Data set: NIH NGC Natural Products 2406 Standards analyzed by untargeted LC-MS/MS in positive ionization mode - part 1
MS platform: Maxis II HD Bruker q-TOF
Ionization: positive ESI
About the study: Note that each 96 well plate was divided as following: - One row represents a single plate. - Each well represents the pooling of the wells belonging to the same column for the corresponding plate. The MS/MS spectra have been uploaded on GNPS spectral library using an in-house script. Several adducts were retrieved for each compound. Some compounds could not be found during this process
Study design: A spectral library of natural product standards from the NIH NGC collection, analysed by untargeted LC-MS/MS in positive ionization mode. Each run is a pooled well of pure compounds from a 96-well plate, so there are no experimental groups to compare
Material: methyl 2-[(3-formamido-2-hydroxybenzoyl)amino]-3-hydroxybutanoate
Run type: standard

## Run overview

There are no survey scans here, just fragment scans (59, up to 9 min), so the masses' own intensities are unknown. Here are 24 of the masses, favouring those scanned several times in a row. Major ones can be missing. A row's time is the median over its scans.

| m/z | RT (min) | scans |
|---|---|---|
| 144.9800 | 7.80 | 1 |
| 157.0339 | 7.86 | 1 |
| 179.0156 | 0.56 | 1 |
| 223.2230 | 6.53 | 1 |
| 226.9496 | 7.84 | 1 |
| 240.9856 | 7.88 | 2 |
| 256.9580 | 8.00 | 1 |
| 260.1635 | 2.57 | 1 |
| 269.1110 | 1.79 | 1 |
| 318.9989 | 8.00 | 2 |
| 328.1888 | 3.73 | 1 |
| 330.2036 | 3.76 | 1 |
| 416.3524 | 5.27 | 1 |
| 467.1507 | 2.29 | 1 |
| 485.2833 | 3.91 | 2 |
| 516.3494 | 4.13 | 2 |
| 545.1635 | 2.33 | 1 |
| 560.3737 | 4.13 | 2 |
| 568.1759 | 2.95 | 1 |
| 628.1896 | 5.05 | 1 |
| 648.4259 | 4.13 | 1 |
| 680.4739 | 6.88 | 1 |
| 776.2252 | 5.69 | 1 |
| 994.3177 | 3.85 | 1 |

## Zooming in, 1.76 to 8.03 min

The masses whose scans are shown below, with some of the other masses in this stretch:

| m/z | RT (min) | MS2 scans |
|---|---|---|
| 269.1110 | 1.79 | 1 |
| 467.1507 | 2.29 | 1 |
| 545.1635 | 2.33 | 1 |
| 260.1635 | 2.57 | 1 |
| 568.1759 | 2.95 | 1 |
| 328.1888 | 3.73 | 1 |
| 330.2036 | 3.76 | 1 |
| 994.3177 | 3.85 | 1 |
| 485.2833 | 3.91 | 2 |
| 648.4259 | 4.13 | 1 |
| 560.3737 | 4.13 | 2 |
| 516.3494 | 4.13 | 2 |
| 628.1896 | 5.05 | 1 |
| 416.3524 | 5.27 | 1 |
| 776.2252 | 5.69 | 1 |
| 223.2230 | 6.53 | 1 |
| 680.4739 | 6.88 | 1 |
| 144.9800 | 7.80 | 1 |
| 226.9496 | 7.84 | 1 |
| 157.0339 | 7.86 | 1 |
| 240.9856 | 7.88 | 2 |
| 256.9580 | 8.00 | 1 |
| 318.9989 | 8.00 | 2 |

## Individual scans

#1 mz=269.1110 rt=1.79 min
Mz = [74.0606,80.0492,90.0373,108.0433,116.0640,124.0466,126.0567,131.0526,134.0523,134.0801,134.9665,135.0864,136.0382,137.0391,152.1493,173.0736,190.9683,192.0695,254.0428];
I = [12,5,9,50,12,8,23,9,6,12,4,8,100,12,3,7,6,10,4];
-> Best ion formula, uncertain: C12H17N2O5+. Confidence 0.56.
Possible structures for C12H16N2O5 [M+H]+ (probability): COC(=O)C(NC(=O)c1cccc(N)c1O)C(C)O (in silico) 0.11; other 0.89
Peaks: 74.0606 C3H8NO+ loss of C9H9NO4; 80.0492 C5H6N+ loss of C7H11NO5; 108.0433 C6H6NO+ loss of C6H11NO4; 126.0567 C6H8NO2+ loss of C6H9NO3; 134.0801 C5H12NO3+ loss of C7H5NO2; 136.0382 C7H6NO2+ loss of C5H11NO3

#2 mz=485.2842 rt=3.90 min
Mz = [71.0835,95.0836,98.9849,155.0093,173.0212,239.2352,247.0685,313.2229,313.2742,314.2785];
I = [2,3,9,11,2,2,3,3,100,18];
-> Probably LPG 16:0, C22H45O9P, as [M+H]+. Confidence 0.88.
Peaks: 98.9849 H4O4P+; 155.0093 C3H8O5P+; 313.2742 C19H37O3+ loss of C3H9O6P

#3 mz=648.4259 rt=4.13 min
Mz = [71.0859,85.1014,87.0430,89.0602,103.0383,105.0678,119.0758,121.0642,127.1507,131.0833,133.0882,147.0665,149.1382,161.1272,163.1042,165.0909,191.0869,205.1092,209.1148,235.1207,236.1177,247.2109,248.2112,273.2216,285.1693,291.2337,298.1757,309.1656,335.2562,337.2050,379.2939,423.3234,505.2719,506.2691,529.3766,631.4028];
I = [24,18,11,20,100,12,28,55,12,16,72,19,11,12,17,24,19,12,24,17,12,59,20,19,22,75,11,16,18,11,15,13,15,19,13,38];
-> Best ion formula, uncertain: C33H62NO11+. This scan alone may not settle the call. Confidence 0.80.
Peaks: 71.0859 C5H11+; 85.1014 C6H13+; 87.0430 C4H7O2+; 89.0602 C4H9O2+; 103.0383 C4H7O3+; 121.0642 C8H9O+; 147.0665 C6H11O4+; 165.0909 C10H13O2+; 191.0869 C15H11+; 209.1148 C12H17O3+; 273.2216 C19H29O+; 285.1693 C15H25O5+; 291.2337 C19H31O2+; 309.1656 C24H21+; 335.2562 C21H35O3+; 529.3766 C29H53O8+ loss of C4H9NO3; 631.4028 C33H59O11+ loss of NH3

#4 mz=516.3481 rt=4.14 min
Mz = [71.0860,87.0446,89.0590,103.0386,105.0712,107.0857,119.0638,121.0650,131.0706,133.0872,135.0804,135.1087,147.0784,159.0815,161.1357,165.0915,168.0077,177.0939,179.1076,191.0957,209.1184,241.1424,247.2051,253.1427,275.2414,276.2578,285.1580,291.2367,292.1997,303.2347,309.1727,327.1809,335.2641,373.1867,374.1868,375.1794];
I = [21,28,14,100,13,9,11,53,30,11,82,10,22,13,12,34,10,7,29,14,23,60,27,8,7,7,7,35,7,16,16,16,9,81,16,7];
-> [M+NH4]+ of C27H46O8; a weak lead is CCCCCCCCCc1ccc(OCCOCCOCCOCCOCCOCC(=O)O)cc1 or something close to it. Confidence 0.52.
Possible structures for C27H46O8 [M+NH4]+ (probability): CCCCCCCCCc1ccc(OCCOCCOCCOCCOCCOCC(=O)O)cc1 0.42; CCC(C)CCC(CC)c1ccc(OCCOCCOCCOCCOCCOCC(=O)O)cc1 0.08; other 0.50
Peaks: 71.0860 C5H11+; 87.0446 C4H7O2+; 103.0386 C4H7O3+; 105.0712 C8H9+; 107.0857 C8H11+; 121.0650 C8H9O+; 131.0706 C6H11O3+; 135.0804 C9H11O+; 159.0815 C11H11O+; 165.0915 C10H13O2+; 179.1076 C11H15O2+; 209.1184 C12H17O3+; 241.1424 C13H21O4+; 247.2051 C17H27O+; 253.1427 C14H21O4+; 327.1809 C17H27O6+ loss of C10H23NO2; 373.1867 C18H29O8+ loss of C9H21N

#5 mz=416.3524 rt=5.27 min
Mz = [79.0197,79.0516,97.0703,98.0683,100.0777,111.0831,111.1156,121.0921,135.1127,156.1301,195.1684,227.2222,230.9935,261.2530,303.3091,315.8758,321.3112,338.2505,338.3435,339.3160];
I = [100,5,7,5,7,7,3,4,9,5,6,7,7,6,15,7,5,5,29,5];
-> Best ion formula, uncertain: C27H46NO2+. This scan alone may not settle the call. Confidence 0.75.
Peaks: 79.0197 C5H3O+

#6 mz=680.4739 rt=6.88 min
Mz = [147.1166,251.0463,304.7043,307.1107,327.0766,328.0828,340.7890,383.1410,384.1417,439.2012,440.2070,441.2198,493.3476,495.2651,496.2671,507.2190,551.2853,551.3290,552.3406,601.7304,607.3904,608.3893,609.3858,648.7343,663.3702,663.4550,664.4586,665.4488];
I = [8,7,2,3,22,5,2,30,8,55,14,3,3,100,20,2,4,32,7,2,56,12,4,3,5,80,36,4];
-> Likely Tris(2,4-di-tert-butylphenyl)phosphate, CC(C)(C)c1ccc(OP(=O)(Oc2ccc(C(C)(C)C)cc2C(C)(C)C)Oc2ccc(C(C)(C)C)cc2C(C)(C)C)c(C(C)(C)C)c1 (C42H63O4P, [M+NH4]+). Confidence 0.84. Class: Organic phosphoric acids and derivatives.
Possible structures for C42H63O4P [M+NH4]+ (probability): Tris(2,4-di-tert-butylphenyl)phosphate, CC(C)(C)c1ccc(OP(=O)(Oc2ccc(C(C)(C)C)cc2C(C)(C)C)Oc2ccc(C(C)(C)C)cc2C(C)(C)C)c(C(C)(C)C)c1 0.84; other 0.16
Peaks: 147.1166 C11H15+; 383.1410 C22H24O4P+; 439.2012 C26H32O4P+; 495.2651 C30H40O4P+ loss of C12H27N; 551.3290 C34H48O4P+ loss of C8H19N; 607.3904 C38H56O4P+ loss of C4H11N; 608.3893 C37H55NO4P+ loss of C5H12; 663.4550 C42H64O4P+ loss of NH3

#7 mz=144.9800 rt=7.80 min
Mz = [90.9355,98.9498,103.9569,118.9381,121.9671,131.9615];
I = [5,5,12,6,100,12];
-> Likely inorganic or metal-containing ion. Confidence 0.80.

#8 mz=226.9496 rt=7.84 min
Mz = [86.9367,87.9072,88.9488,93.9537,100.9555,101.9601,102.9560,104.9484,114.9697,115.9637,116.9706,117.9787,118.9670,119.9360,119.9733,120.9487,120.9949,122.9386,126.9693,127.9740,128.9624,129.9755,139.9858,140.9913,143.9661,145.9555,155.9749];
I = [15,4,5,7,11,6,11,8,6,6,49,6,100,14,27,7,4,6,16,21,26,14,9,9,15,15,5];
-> Likely salt cluster ion. This scan alone may not settle the call. Confidence 0.58.

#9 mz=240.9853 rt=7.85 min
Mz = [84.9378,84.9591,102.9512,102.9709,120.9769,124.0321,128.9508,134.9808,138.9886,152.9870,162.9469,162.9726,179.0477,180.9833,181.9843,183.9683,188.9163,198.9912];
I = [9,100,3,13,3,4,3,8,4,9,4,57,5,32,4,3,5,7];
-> Likely inorganic or metal-containing ion. Confidence 0.80.

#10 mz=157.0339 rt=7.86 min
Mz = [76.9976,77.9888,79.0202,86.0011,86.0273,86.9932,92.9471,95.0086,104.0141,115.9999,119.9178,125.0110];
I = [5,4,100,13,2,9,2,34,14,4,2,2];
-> Best ion formula, uncertain: C4H13O2S2+. This scan alone may not settle the call. Confidence 0.76.
Peaks: 79.0202 C2H7OS+ loss of C2H6OS

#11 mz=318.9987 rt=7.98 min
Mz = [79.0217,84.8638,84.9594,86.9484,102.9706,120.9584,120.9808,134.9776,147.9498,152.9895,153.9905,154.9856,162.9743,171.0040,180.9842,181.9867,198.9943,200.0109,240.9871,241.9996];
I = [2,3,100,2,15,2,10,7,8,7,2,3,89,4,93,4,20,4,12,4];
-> Likely inorganic or metal-containing ion. Confidence 0.80.

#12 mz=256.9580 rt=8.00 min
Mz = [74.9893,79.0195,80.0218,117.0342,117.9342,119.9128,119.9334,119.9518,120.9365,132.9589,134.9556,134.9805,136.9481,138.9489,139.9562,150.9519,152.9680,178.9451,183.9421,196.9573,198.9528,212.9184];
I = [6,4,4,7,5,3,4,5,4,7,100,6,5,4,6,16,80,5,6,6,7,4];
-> Likely inorganic or metal-containing ion. Confidence 0.80.

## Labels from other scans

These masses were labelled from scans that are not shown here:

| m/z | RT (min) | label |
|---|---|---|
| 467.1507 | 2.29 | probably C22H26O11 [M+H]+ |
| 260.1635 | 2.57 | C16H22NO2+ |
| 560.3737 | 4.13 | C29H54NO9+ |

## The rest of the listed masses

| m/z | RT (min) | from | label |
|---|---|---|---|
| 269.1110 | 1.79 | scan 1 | tentatively C12H17N2O5+ |
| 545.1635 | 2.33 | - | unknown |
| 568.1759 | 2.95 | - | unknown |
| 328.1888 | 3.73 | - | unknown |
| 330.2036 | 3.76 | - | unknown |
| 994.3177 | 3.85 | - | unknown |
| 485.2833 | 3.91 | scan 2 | likely LPG 16:0, C22H45O9P [M+H]+ |
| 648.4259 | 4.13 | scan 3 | tentatively C33H62NO11+ |
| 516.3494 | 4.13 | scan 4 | tentatively CCCCCCCCCc1ccc(OCCOCCOCCOCCOCCOCC(=O)O)cc1 or an isomer, C27H46O8 [M+NH4]+, usually a lab contaminant |
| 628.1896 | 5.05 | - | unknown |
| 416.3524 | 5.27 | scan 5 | tentatively C27H46NO2+ |
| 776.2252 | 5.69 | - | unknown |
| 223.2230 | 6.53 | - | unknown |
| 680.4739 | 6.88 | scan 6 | likely Tris(2,4-di-tert-butylphenyl)phosphate, C42H63O4P [M+NH4]+, usually a lab contaminant |
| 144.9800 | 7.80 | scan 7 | probably an inorganic or metal-containing ion |
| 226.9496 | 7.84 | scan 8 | probably a salt cluster ion |
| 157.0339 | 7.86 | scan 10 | tentatively C4H13O2S2+ |
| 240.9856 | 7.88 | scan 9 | probably an inorganic or metal-containing ion |
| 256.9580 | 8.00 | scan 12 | probably an inorganic or metal-containing ion |
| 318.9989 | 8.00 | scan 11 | probably an inorganic or metal-containing ion |